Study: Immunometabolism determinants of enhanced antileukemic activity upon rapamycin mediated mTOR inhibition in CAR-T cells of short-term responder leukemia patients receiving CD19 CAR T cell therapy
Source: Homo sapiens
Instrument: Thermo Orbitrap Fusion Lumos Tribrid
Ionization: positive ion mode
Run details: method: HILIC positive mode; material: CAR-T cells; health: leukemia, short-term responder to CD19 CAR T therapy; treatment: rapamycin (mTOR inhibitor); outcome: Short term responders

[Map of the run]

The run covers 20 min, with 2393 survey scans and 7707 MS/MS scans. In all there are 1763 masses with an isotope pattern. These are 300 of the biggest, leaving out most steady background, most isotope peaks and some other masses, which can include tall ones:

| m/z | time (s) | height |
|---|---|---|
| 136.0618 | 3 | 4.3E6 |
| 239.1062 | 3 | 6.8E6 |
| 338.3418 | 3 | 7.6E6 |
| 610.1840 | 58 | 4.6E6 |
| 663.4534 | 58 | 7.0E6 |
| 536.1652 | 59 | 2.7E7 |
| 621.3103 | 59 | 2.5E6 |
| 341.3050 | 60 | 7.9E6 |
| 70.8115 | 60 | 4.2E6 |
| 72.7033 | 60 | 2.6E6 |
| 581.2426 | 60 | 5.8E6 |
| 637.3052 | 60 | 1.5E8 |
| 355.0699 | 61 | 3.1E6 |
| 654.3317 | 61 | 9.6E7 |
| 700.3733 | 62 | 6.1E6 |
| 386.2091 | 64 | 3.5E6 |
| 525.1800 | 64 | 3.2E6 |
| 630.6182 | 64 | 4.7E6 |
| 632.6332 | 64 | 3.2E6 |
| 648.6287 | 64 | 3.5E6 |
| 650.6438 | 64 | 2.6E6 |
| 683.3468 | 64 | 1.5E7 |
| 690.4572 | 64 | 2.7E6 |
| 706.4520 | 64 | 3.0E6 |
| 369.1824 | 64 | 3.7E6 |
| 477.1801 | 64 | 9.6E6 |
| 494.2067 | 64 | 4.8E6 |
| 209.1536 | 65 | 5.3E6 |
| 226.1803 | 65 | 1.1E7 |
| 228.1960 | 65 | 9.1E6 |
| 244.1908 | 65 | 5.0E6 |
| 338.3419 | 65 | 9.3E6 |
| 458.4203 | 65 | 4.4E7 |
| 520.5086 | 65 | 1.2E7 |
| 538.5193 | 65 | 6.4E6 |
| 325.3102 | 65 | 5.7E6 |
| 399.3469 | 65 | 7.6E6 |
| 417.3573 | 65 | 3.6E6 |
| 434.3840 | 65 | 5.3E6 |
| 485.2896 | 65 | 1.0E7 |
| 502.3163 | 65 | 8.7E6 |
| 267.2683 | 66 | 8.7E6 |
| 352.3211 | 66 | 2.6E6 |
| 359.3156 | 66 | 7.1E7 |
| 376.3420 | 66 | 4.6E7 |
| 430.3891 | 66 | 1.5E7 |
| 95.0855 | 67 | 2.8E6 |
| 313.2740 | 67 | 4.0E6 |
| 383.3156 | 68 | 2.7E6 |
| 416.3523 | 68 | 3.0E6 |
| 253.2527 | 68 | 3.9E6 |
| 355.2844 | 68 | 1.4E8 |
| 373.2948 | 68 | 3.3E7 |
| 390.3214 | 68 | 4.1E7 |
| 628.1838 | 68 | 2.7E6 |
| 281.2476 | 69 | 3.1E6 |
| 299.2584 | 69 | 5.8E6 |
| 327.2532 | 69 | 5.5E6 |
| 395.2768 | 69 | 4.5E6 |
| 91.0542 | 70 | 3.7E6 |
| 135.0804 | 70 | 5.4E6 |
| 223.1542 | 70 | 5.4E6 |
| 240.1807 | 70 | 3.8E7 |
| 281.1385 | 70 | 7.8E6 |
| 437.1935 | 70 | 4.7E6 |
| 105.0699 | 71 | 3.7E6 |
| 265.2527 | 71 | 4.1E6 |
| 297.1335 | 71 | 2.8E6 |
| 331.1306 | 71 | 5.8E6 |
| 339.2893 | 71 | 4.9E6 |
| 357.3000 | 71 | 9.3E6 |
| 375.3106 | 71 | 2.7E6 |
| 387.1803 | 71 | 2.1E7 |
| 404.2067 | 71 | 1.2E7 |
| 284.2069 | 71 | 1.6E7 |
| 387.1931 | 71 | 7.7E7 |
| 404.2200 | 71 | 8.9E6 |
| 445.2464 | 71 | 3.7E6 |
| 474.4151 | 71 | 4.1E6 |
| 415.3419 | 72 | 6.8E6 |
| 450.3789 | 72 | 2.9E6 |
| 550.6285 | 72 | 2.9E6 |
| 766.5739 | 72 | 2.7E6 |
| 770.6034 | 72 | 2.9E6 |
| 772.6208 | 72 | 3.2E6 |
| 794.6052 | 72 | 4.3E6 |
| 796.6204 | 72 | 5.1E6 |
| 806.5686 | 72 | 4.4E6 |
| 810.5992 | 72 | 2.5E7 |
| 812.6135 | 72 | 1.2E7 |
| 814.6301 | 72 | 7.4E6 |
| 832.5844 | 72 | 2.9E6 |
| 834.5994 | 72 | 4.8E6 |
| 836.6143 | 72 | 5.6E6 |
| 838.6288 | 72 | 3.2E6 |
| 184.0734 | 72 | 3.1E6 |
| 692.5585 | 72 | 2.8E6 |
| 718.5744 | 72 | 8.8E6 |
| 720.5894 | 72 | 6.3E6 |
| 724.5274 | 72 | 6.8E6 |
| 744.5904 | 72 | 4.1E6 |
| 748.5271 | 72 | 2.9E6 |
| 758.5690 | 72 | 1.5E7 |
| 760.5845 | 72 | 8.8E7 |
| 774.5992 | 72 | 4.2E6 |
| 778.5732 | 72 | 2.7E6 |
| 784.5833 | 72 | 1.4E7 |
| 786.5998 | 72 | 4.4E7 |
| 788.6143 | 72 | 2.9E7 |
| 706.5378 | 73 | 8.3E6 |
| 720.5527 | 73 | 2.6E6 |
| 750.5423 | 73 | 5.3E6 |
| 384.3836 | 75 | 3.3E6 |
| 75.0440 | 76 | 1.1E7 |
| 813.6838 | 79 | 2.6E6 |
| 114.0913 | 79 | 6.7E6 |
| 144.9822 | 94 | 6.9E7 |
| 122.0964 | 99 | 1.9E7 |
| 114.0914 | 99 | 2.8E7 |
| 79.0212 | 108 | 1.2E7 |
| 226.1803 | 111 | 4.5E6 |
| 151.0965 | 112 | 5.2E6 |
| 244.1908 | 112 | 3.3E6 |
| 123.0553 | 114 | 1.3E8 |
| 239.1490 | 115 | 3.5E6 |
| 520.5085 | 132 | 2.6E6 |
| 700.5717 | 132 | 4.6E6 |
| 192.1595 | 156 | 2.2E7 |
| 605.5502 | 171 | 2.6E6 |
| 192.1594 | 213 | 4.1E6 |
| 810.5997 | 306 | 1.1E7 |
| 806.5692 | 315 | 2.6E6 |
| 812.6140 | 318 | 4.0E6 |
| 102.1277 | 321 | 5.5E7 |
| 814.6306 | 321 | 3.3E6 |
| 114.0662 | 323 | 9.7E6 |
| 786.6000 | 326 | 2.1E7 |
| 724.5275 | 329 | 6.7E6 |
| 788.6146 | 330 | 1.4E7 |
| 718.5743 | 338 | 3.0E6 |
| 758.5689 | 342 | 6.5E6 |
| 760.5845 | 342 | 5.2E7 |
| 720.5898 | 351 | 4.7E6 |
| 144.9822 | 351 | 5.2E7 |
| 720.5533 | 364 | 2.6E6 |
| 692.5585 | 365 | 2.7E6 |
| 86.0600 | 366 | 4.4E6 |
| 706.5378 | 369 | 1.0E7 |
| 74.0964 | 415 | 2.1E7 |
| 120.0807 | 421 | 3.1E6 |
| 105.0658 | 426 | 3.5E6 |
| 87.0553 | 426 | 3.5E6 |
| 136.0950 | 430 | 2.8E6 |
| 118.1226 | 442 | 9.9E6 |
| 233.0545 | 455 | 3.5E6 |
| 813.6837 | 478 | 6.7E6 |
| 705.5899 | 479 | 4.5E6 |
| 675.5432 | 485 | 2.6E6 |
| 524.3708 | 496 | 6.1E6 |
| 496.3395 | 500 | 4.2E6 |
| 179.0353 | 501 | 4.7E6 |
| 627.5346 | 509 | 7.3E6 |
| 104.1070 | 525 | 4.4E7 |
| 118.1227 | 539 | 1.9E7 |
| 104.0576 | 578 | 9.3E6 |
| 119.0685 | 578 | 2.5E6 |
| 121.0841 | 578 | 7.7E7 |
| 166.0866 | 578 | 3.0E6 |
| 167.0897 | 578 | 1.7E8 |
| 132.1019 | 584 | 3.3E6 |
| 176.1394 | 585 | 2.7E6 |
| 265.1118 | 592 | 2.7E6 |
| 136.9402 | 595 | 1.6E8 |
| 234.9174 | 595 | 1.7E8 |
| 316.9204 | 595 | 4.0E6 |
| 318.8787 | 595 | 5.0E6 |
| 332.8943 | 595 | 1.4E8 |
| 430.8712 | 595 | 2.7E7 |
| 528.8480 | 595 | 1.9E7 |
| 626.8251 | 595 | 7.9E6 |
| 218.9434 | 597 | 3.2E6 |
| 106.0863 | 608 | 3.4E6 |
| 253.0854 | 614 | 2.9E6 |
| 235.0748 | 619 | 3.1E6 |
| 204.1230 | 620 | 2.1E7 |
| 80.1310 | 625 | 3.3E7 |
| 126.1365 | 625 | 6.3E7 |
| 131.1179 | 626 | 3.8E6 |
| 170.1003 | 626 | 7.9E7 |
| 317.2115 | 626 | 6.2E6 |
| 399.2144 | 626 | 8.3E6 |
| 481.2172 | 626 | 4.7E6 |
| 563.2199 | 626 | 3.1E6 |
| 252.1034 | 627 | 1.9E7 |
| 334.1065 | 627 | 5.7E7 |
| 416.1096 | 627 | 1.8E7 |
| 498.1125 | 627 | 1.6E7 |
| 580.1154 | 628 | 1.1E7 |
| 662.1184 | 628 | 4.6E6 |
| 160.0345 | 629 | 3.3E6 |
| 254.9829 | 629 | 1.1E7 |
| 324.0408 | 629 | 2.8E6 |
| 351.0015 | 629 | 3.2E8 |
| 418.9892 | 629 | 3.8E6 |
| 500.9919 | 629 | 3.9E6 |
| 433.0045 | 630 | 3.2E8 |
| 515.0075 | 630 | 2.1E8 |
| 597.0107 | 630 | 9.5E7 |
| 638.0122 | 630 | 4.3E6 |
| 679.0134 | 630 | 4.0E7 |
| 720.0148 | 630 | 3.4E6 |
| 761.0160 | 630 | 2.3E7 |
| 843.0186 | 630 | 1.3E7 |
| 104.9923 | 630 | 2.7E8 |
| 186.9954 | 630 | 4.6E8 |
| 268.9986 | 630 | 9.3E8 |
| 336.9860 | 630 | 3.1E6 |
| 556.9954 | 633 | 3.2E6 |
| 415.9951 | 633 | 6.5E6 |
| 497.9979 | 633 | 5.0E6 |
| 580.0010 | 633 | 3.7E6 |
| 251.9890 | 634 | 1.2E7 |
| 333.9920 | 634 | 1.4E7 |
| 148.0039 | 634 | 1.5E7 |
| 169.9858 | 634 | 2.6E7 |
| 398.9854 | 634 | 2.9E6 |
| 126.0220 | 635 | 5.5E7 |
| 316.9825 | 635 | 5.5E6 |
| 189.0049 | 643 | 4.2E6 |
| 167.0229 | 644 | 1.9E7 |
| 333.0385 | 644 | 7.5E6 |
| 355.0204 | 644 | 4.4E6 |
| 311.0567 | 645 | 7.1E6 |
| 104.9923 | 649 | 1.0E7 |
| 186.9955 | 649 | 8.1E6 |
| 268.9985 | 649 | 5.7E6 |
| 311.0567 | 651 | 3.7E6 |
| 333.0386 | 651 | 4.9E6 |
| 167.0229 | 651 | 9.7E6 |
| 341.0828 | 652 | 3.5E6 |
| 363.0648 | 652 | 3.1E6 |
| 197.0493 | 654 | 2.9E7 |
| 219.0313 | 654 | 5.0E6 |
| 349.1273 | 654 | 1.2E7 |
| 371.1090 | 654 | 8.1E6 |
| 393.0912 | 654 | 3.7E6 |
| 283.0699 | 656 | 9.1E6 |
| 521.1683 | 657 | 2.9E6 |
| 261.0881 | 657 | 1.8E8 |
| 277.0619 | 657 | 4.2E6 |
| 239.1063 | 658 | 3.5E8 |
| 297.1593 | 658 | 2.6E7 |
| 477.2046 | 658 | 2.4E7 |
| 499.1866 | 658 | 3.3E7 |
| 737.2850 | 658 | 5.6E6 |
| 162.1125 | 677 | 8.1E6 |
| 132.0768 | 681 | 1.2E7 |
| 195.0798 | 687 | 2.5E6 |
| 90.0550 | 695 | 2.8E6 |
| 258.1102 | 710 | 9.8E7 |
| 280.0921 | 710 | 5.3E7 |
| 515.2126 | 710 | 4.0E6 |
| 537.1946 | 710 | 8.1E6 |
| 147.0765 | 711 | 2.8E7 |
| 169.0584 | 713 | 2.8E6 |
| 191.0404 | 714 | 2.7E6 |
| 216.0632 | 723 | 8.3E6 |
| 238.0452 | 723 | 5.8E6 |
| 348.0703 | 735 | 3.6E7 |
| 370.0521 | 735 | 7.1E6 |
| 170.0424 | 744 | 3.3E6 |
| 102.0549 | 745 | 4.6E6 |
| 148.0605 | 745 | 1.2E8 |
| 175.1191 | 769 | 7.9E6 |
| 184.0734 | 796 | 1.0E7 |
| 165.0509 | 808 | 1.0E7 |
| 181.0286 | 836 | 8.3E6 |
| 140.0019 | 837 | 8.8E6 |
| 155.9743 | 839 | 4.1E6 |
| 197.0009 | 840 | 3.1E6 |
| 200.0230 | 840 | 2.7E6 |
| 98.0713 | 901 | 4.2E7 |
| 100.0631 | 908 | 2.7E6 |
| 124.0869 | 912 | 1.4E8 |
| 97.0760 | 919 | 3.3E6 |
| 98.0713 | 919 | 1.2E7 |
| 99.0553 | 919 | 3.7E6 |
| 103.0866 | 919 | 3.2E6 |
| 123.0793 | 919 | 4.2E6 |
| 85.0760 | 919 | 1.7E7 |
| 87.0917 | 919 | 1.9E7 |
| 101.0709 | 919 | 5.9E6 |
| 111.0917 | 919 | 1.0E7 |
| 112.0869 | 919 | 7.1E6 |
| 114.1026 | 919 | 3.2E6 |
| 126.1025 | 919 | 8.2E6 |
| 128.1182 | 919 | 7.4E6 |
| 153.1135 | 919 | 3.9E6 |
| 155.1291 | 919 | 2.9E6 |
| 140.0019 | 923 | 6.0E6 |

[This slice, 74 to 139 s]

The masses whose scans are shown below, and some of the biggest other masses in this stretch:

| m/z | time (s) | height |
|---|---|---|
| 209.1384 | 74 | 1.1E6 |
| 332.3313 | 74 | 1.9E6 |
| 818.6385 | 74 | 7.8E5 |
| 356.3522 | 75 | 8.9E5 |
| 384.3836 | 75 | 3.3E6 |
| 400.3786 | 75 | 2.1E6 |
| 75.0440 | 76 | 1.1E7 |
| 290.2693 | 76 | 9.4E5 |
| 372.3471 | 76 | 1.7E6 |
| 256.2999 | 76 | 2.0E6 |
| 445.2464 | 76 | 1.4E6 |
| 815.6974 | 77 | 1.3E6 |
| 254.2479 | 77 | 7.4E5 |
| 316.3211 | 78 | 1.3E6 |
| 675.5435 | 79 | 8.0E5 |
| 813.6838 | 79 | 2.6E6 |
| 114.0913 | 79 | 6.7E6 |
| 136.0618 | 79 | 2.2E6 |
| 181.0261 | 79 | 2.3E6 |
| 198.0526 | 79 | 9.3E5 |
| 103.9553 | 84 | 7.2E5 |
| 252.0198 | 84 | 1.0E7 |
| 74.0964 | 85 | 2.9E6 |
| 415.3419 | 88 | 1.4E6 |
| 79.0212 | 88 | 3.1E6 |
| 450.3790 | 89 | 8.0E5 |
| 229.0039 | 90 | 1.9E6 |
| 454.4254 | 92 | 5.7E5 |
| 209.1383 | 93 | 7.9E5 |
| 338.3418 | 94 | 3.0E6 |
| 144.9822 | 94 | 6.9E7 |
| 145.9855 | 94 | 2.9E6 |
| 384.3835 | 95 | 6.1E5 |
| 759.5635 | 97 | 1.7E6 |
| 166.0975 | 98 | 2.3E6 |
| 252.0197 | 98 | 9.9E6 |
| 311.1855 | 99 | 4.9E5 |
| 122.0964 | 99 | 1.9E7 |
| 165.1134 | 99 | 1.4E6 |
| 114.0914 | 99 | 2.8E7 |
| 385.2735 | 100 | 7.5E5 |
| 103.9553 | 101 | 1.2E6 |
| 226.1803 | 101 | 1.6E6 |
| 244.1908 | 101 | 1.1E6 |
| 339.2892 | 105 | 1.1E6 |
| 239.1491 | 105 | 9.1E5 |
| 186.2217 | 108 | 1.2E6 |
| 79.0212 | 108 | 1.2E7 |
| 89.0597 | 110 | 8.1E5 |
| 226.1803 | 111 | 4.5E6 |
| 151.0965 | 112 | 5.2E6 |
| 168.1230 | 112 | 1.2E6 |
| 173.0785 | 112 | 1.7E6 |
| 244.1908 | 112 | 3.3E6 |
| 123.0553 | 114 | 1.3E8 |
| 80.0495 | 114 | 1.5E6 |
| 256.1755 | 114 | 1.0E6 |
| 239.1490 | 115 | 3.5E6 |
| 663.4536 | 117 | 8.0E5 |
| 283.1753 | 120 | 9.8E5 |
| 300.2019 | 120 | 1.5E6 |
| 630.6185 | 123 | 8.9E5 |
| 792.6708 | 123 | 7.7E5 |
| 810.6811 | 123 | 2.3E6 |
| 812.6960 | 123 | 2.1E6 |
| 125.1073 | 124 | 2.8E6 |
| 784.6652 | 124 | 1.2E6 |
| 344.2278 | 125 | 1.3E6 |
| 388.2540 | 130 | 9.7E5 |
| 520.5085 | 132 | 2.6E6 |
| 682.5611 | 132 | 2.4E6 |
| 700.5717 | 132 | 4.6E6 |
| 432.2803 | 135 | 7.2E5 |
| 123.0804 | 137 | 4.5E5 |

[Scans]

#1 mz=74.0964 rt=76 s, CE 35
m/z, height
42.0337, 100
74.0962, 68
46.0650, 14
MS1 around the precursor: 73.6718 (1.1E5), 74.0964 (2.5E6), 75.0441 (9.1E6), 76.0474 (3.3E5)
Mass differences fit C2H4 to 46.0650. The ion is C4H12N+. Possibly formed in the source. Some main peaks are unassigned, so the spectrum may be mixed.

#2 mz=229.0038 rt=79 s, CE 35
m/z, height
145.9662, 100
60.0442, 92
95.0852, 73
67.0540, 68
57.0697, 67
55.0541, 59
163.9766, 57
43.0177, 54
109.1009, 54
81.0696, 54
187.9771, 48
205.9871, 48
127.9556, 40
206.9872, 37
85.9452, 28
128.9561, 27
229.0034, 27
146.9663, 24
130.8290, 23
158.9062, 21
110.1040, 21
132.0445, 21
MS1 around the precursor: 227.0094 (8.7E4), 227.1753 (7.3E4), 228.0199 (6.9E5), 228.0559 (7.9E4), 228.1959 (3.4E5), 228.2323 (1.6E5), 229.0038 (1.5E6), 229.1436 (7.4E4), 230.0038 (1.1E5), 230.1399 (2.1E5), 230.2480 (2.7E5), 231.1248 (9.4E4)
No formula scored well. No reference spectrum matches.

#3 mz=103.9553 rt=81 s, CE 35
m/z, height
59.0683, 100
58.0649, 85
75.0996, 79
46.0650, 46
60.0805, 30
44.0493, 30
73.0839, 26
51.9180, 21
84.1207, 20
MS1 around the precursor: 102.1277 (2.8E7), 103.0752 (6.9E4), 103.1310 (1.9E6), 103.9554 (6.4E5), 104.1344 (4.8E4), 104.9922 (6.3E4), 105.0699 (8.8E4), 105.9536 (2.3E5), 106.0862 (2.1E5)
No formula scored well. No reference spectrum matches.

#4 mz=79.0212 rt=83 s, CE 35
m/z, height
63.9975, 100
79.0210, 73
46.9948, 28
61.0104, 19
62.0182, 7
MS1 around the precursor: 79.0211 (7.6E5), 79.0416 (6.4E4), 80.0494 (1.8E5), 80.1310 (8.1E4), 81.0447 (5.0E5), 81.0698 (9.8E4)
Mass differences fit H2O to 61.0104, CH4O to 46.9948. Peaks explained: 61.0104 C2H5S+, 46.9948 CH3S+. [M+H]+ of C2H6OS, probably Dimethyl sulfoxide, C[S+](C)[O-].
Ranked candidates for C2H6OS [M+H]+:
- Dimethyl sulfoxide, C[S+](C)[O-]: 0.78
- none of these: 0.22

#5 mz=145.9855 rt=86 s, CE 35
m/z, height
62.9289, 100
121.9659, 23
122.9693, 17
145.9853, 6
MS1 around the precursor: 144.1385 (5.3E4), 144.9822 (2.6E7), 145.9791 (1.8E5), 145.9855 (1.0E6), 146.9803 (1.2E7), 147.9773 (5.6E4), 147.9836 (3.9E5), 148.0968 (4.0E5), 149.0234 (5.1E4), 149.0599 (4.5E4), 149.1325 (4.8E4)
Likely inorganic or metal-containing ion.

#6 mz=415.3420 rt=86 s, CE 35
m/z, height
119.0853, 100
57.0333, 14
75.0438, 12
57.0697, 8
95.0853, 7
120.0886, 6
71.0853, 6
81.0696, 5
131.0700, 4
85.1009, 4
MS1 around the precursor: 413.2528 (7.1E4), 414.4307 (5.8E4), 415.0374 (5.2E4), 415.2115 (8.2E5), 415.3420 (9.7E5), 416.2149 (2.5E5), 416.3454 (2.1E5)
The ion is C24H47O5+. Likely class: Glycerolipids. This scan alone may not settle the call.

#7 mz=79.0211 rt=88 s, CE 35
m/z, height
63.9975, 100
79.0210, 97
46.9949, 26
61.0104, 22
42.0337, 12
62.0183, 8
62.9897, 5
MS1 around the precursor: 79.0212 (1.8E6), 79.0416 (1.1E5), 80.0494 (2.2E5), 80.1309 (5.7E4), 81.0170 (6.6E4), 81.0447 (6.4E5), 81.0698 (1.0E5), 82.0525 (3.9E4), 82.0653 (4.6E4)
Mass differences fit H2O to 61.0104, CH4O to 46.9949. Assigned product ions: 61.0104 C2H5S+, 46.9949 CH3S+. [M+H]+ of C2H6OS, probably Dimethyl sulfoxide, C[S+](C)[O-].
Ranked candidates for C2H6OS [M+H]+:
- Dimethyl sulfoxide, C[S+](C)[O-]: 0.77
- none of these: 0.23

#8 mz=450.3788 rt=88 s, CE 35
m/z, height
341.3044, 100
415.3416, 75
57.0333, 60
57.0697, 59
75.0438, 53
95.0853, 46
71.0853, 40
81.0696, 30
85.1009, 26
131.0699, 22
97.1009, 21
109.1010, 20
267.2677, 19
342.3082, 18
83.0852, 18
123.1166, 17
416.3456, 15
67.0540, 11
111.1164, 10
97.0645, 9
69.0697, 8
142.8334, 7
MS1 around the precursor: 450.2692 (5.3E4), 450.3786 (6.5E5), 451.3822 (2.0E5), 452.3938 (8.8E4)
Mass differences fit H2O + NH3 to 415.3416. Peaks explained: 415.3416 C24H47O5+, 341.3044 C21H41O3+, 57.0333 C3H5O+. [M+NH4]+ of C24H48O6; a weak lead is 3-(2,3-Dihydroxypropoxy)-2-hydroxypropyl stearate, CCCCCCCCCCCCCCCCCC(=O)OCC(O)COCC(O)CO or something close to it. Likely class: Glycerolipids.

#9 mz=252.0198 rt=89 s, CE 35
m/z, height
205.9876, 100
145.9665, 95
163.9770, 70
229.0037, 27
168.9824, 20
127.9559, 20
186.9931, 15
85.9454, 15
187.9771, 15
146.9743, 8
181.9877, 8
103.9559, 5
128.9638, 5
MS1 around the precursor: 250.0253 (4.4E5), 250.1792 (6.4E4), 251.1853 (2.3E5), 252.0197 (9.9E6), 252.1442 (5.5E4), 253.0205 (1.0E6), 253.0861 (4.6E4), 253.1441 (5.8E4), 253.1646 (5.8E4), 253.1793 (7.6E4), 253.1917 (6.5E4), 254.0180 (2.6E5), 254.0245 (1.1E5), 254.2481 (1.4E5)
Likely inorganic or metal-containing ion.

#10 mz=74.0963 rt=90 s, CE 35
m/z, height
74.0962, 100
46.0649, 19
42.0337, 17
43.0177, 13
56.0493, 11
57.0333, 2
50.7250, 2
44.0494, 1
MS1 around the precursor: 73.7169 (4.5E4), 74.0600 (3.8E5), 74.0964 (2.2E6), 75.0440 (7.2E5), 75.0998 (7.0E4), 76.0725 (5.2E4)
Mass differences fit C2H4 to 46.0649. Peaks explained: 46.0649 C2H8N+, 44.0494 C2H6N+. The ion is C4H12N+. Possibly formed in the source.

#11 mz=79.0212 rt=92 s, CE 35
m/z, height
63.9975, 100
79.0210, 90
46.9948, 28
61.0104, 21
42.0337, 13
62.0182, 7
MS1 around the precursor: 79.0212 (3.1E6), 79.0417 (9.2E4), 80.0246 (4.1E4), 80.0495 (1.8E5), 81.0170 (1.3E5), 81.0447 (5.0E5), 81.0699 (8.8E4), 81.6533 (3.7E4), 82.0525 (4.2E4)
Mass differences fit H2O to 61.0104, CH4O to 46.9948. Peaks explained: 61.0104 C2H5S+, 46.9948 CH3S+. [M+H]+ of C2H6OS, probably Dimethyl sulfoxide, C[S+](C)[O-].
Ranked candidates for C2H6OS [M+H]+:
- Dimethyl sulfoxide, C[S+](C)[O-]: 0.77
- none of these: 0.23

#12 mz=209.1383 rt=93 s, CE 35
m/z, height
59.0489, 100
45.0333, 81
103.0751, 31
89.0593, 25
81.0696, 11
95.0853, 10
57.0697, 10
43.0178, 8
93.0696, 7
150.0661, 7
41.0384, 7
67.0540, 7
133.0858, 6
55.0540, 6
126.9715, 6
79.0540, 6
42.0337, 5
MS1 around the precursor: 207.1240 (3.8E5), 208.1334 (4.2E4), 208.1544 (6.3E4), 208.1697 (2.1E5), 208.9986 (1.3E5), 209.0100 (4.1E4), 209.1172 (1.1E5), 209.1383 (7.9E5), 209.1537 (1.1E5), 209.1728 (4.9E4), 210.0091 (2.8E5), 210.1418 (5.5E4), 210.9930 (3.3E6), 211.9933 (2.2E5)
Assigned product ions: 59.0489 C3H7O+, 45.0333 C2H5O+. [M+H]+ of C9H20O5; best candidate, uncertain: COCCOCCOCCOCCO. Likely class: Organooxygen compounds.
Ranked candidates for C9H20O5 [M+H]+:
- COCCOCCOCCOCCO: 0.58
- none of these: 0.42

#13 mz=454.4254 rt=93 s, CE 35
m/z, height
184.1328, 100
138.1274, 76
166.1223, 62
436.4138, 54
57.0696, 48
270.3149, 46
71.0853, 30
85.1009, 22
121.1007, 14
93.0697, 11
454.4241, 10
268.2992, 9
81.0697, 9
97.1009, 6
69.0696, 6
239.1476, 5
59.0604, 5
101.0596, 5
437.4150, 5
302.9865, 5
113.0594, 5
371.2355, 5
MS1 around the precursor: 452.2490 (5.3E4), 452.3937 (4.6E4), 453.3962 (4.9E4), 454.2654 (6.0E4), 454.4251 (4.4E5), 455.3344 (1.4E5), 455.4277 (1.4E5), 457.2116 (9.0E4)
Mass differences fit H2O to 436.4138. Assigned product ions: 436.4138 C28H54NO2+, 270.3149 C18H40N+, 184.1328 C10H18NO2+, 166.1223 C10H16NO+, 138.1274 C9H16N+, 57.0696 C4H9+. Likely 10-(octadecylamino)-10-oxodecanoic acid, CCCCCCCCCCCCCCCCCCNC(=O)CCCCCCCCC(=O)O or a close isomer (C28H55NO3, [M+H]+). Likely class: Fatty Acyls.

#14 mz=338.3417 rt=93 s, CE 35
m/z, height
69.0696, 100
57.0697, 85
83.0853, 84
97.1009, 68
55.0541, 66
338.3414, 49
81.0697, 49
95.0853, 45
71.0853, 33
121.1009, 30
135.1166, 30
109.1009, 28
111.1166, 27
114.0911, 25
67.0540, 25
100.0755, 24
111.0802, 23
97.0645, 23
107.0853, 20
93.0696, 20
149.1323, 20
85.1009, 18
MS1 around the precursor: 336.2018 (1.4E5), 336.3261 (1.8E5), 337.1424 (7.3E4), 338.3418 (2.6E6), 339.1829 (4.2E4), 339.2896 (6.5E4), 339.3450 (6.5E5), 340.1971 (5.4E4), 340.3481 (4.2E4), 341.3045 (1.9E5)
Fragments: 69.0696 C5H9+, 57.0697 C4H9+. C22H44NO+; most likely C22H43NO as [M+H]+. No structure assigned. Likely class: Fatty Acyls.

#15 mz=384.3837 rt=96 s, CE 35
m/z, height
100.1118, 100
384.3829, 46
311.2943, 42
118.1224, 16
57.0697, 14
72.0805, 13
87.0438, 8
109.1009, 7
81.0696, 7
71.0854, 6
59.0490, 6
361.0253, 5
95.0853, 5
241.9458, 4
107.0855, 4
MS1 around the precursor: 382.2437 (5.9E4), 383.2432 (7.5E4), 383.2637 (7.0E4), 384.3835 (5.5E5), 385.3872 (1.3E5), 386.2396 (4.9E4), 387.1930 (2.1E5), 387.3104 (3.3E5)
Fragment formulas: 311.2943 C20H39O2+, 100.1118 C6H14N+. [M+H]+ of C24H49NO2; a weak lead is Diethylaminoethyl stearate, CCCCCCCCCCCCCCCCCC(=O)OCCN(CC)CC or something close to it. Likely class: Fatty Acyls.

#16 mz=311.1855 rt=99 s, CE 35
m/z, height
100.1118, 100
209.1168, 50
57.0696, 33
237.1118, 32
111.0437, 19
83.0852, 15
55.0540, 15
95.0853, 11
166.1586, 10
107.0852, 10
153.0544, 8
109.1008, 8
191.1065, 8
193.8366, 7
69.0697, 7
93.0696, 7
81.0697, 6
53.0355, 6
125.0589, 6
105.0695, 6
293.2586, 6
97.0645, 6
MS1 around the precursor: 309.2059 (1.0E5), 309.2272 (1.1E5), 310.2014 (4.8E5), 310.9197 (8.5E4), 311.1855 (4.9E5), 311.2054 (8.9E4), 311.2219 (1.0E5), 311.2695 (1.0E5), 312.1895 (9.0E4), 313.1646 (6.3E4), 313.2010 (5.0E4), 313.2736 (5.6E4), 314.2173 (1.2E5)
Tentative composition C17H27O5+. The call may need more than this one scan.

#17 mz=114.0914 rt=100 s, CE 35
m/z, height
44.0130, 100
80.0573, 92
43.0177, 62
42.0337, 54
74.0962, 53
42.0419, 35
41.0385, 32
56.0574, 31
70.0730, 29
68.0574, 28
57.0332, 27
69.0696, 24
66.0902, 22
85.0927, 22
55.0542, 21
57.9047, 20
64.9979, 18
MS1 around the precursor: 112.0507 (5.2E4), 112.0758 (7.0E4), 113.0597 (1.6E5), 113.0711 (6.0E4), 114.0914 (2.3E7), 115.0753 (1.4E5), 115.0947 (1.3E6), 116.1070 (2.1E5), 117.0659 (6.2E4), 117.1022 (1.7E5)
Mass differences fit CH3NO to 69.0696. Peaks explained: 44.0130 CH2NO+, 43.0177 C2H3O+. C6H12NO+; most likely C6H11NO as [M+H]+. No structure assigned.

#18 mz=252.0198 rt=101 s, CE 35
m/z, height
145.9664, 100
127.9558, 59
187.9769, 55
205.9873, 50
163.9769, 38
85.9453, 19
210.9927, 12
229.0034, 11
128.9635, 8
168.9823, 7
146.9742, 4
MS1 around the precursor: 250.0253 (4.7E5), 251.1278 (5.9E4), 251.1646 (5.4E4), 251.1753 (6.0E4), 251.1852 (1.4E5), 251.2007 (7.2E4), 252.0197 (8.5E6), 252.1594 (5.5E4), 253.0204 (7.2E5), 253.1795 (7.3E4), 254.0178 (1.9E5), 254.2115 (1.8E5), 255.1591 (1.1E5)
Likely inorganic or metal-containing ion.

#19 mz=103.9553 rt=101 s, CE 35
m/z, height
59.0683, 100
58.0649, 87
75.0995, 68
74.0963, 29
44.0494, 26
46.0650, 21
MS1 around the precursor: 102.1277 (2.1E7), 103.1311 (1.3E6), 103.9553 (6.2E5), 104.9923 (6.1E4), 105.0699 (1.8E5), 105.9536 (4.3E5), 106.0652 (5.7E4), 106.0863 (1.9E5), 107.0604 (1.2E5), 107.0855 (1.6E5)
No formula scored well. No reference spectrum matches.

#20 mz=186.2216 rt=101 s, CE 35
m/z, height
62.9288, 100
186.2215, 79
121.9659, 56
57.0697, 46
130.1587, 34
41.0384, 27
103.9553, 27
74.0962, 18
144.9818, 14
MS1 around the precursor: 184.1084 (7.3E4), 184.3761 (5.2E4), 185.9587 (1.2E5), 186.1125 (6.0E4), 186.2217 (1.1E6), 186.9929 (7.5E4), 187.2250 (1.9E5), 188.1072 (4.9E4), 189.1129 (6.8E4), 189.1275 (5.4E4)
Mass differences fit C4H8 to 130.1587. Assigned product ions: 130.1587 C8H20N+, 57.0697 C4H9+. The ion is C12H28N+.

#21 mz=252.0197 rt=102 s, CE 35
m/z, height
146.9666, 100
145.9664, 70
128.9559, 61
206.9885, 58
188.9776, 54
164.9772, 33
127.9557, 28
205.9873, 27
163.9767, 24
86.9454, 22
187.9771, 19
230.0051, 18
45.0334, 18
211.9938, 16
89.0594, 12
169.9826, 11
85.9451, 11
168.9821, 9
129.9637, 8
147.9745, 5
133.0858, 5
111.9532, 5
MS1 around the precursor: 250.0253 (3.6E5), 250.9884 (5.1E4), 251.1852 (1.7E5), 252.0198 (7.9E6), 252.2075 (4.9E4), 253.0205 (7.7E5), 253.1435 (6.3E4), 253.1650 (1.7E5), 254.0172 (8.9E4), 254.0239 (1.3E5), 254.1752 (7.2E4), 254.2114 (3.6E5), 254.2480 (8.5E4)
Likely inorganic or metal-containing ion.

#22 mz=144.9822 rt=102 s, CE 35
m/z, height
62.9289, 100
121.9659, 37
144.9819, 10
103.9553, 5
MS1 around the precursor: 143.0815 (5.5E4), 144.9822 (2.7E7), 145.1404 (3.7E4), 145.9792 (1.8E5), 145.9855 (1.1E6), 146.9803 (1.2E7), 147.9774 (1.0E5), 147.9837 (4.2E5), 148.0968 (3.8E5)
Likely inorganic or metal-containing ion.

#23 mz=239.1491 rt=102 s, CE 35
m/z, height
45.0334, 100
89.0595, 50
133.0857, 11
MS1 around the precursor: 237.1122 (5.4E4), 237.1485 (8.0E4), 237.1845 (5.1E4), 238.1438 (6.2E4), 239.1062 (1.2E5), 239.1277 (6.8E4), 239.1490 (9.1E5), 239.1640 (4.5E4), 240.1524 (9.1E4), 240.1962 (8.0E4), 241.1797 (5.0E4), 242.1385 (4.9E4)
Fragments: 133.0857 C6H13O3+, 89.0595 C4H9O2+, 45.0334 C2H5O+. Likely pentaethylene glycol, OCCOCCOCCOCCOCCO or a close isomer (C10H22O6, [M+H]+). Likely class: Organooxygen compounds.
Ranked candidates for C10H22O6 [M+H]+:
- pentaethylene glycol, OCCOCCOCCOCCOCCO: 0.48
- none of these: 0.52

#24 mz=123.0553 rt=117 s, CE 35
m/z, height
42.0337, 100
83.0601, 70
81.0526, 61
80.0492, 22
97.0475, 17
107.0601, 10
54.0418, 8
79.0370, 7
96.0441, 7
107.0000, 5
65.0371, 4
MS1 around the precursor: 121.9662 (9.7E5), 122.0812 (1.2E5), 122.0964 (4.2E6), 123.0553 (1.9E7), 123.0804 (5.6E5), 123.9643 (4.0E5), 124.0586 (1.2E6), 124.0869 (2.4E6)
Fragments: 96.0441 C5H6NO+, 80.0492 C5H6N+, 42.0337 C2H4N+. The ion is C6H7N2O+.

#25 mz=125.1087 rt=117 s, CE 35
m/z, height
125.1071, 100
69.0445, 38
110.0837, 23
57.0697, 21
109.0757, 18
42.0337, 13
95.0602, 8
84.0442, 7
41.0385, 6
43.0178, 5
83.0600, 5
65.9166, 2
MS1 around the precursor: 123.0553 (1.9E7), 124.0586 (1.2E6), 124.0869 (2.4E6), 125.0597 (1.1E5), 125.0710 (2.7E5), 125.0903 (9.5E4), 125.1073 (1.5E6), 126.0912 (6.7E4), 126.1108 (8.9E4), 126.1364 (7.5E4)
Assigned ions: 69.0445 C3H5N2+, 57.0697 C4H9+. The ion is C7H13N2+.

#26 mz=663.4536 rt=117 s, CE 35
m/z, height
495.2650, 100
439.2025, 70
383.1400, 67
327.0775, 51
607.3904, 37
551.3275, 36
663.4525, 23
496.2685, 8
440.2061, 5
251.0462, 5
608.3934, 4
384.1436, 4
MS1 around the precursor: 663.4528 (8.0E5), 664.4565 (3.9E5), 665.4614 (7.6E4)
Fragments: 495.2650 C30H40O4P+, 439.2025 C26H32O4P+, 383.1400 C22H24O4P+. Tris(2,4-di-tert-butylphenyl)phosphate, C42H63O4P, [M+H]+, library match (level 2). SMILES CC(C)(C)c1ccc(OP(=O)(Oc2ccc(C(C)(C)C)cc2C(C)(C)C)Oc2ccc(C(C)(C)C)cc2C(C)(C)C)c(C(C)(C)C)c1. (Organic acids and derivatives > Organic phosphoric acids and derivatives)

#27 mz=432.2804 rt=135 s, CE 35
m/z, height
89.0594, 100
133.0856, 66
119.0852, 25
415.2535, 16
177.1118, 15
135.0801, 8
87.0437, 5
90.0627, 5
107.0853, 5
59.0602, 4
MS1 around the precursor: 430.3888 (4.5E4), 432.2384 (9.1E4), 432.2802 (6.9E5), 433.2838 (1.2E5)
Mass differences fit NH3 to 415.2535. Peaks explained: 133.0856 C6H13O3+, 119.0852 C9H11+, 89.0594 C4H9O2+. [M+NH4]+ of C18H38O10, probably Nonaethylene glycol, OCCOCCOCCOCCOCCOCCOCCOCCOCCO. Likely class: Organooxygen compounds.
Ranked candidates for C18H38O10 [M+NH4]+:
- Nonaethylene glycol, OCCOCCOCCOCCOCCOCCOCCOCCOCCO: 0.85
- none of these: 0.15

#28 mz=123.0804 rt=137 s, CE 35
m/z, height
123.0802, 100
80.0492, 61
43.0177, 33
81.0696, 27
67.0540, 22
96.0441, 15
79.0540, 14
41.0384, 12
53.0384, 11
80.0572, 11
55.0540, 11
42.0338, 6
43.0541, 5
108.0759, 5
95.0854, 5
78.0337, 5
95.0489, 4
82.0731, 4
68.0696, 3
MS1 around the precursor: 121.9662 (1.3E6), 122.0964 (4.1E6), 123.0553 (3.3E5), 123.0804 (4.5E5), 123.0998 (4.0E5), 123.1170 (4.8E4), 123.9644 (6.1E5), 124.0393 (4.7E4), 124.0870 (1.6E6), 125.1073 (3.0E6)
Mass differences fit C2H2O to 81.0696. Peaks explained: 81.0696 C6H9+, 79.0540 C6H7+, 67.0540 C5H7+, 53.0384 C4H5+, 43.0177 C2H3O+, 41.0384 C3H5+. The ion is C8H11O+. Possibly formed in the source. The spectrum may be mixed.

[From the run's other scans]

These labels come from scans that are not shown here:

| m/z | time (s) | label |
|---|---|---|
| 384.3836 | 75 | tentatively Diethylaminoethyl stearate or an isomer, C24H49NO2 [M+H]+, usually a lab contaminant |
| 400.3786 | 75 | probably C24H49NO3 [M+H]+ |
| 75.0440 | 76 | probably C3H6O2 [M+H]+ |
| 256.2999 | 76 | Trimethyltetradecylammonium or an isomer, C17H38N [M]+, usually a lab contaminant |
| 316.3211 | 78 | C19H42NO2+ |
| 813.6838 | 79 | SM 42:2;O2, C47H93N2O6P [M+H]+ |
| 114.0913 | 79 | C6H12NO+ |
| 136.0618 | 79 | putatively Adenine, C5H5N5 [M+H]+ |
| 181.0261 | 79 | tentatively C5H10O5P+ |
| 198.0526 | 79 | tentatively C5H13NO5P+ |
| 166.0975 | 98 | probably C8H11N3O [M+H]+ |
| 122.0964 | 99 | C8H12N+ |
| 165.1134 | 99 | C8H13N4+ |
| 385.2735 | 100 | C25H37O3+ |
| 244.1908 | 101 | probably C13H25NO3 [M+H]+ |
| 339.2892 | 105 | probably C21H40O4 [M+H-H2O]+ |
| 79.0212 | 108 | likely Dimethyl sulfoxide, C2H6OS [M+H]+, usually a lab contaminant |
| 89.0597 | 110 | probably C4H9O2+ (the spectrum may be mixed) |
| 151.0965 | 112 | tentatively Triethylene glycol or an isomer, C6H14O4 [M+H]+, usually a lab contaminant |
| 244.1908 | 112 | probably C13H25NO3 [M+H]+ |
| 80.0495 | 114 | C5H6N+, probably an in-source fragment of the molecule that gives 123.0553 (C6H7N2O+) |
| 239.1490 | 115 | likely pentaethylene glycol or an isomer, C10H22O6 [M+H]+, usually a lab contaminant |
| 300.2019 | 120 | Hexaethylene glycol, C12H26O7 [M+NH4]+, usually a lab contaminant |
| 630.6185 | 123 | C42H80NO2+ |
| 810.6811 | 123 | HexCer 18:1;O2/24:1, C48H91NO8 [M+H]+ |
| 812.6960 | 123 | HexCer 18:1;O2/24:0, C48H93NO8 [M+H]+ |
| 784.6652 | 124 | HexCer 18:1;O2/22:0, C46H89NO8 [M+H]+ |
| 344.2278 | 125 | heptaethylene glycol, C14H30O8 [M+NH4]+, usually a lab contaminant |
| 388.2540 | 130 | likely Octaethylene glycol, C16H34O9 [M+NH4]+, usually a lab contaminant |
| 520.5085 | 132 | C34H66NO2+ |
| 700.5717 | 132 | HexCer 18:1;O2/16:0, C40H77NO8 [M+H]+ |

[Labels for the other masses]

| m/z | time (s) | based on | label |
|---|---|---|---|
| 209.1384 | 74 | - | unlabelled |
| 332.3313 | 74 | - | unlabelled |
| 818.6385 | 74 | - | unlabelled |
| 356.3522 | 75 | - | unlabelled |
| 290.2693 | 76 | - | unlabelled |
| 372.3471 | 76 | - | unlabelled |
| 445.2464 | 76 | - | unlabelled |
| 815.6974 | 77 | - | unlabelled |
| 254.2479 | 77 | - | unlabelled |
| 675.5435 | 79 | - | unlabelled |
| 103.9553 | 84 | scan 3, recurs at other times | unlabelled (perhaps background, or a peak's tail) |
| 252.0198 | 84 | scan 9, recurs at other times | probably an inorganic or metal-containing ion (perhaps background, or a peak's tail) |
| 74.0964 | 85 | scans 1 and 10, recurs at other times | probably C4H12N+ (the spectrum may be mixed) (perhaps background, or a peak's tail) |
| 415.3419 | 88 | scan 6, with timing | probably [M+H-H2O]+ of the molecule that gives 450.3790 (C24H48O6), usually a lab contaminant |
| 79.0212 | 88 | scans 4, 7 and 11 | likely Dimethyl sulfoxide, C2H6OS [M+H]+, usually a lab contaminant |
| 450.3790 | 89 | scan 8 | tentatively 3-(2,3-Dihydroxypropoxy)-2-hydroxypropyl stearate or an isomer, C24H48O6 [M+NH4]+, usually a lab contaminant |
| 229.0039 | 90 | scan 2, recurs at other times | unlabelled (perhaps background, or a peak's tail) |
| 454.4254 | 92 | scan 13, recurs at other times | likely 10-(octadecylamino)-10-oxodecanoic acid or an isomer, C28H55NO3 [M+H]+, usually a lab contaminant (perhaps background, or a peak's tail) |
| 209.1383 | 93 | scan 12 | tentatively COCCOCCOCCOCCO, C9H20O5 [M+H]+, usually a lab contaminant |
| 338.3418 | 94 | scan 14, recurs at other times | probably C22H43NO [M+H]+ (perhaps background, or a peak's tail) |
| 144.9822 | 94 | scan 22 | probably an inorganic or metal-containing ion |
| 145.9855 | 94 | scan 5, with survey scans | probably an isotope peak of 144.9822 |
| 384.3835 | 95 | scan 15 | tentatively Diethylaminoethyl stearate or an isomer, C24H49NO2 [M+H]+, usually a lab contaminant |
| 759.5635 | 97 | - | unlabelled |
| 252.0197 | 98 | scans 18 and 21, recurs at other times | probably an inorganic or metal-containing ion (perhaps background, or a peak's tail) |
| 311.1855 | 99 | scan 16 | tentatively C17H27O5+ |
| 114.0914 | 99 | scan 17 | probably C6H11NO [M+H]+ |
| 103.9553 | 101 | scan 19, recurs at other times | unlabelled (perhaps background, or a peak's tail) |
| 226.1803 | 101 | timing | probably [M+H-H2O]+ of the molecule that gives 244.1908 (C13H25NO3) |
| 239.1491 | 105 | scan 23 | likely pentaethylene glycol or an isomer, C10H22O6 [M+H]+, usually a lab contaminant |
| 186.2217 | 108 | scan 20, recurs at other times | probably C12H28N+ (perhaps background, or a peak's tail) |
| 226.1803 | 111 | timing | probably [M+H-H2O]+ of the molecule that gives 244.1908 (C13H25NO3) |
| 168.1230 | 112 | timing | probably [M+NH4]+ of the molecule that gives 151.0965 (tentatively Triethylene glycol or an isomer), usually a lab contaminant |
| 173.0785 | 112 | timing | probably [M+Na]+ of the molecule that gives 151.0965 (tentatively Triethylene glycol or an isomer), usually a lab contaminant |
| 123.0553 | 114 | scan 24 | C6H7N2O+ |
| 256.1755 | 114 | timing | probably [M+NH4]+ of the molecule that gives 239.1490 (likely pentaethylene glycol or an isomer), usually a lab contaminant |
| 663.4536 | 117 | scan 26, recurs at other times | putatively Tris(2,4-di-tert-butylphenyl)phosphate, C42H63O4P [M+H]+, usually a lab contaminant (perhaps background, or a peak's tail) |
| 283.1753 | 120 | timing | probably [M+H]+ of the molecule that gives 300.2019 (Hexaethylene glycol), usually a lab contaminant |
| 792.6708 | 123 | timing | probably [M+H-H2O]+ of the molecule that gives 810.6811 (HexCer 18:1;O2/24:1) |
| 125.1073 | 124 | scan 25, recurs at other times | C7H13N2+ (perhaps background, or a peak's tail) |
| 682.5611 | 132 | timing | probably [M+H-H2O]+ of the molecule that gives 700.5717 (HexCer 18:1;O2/16:0) |
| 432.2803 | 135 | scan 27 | likely Nonaethylene glycol, C18H38O10 [M+NH4]+, usually a lab contaminant |
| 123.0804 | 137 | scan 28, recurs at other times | C8H11O+ (the spectrum may be mixed) (perhaps background, or a peak's tail) |

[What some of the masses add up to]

- At 89 s, 2 masses probably come from one molecule, tentatively 3-(2,3-Dihydroxypropoxy)-2-hydroxypropyl stearate or an isomer (C24H48O6), usually a lab contaminant: 450.3790 [M+NH4]+ and 415.3419 [M+H-H2O]+.
- At 101 s, 2 masses probably come from one molecule, C13H25NO3: 244.1908 [M+H]+ and 226.1803 [M+H-H2O]+.
- At 112 s, 3 masses probably come from one molecule, tentatively Triethylene glycol or an isomer (C6H14O4), usually a lab contaminant: 151.0965 [M+H]+, 173.0785 [M+Na]+ and 168.1230 [M+NH4]+.
- At 112 s, 2 masses probably come from one molecule, C13H25NO3: 244.1908 [M+H]+ and 226.1803 [M+H-H2O]+.
- At 115 s, 2 masses probably come from one molecule, likely pentaethylene glycol or an isomer (C10H22O6), usually a lab contaminant: 239.1490 [M+H]+ and 256.1755 [M+NH4]+.
- At 120 s, 2 masses probably come from one molecule, Hexaethylene glycol (C12H26O7), usually a lab contaminant: 300.2019 [M+NH4]+ and 283.1753 [M+H]+.
- At 123 s, 2 masses probably come from one molecule, HexCer 18:1;O2/24:1 (C48H91NO8): 810.6811 [M+H]+ and 792.6708 [M+H-H2O]+.
- At 132 s, 2 masses probably come from one molecule, HexCer 18:1;O2/16:0 (C40H77NO8): 700.5717 [M+H]+ and 682.5611 [M+H-H2O]+.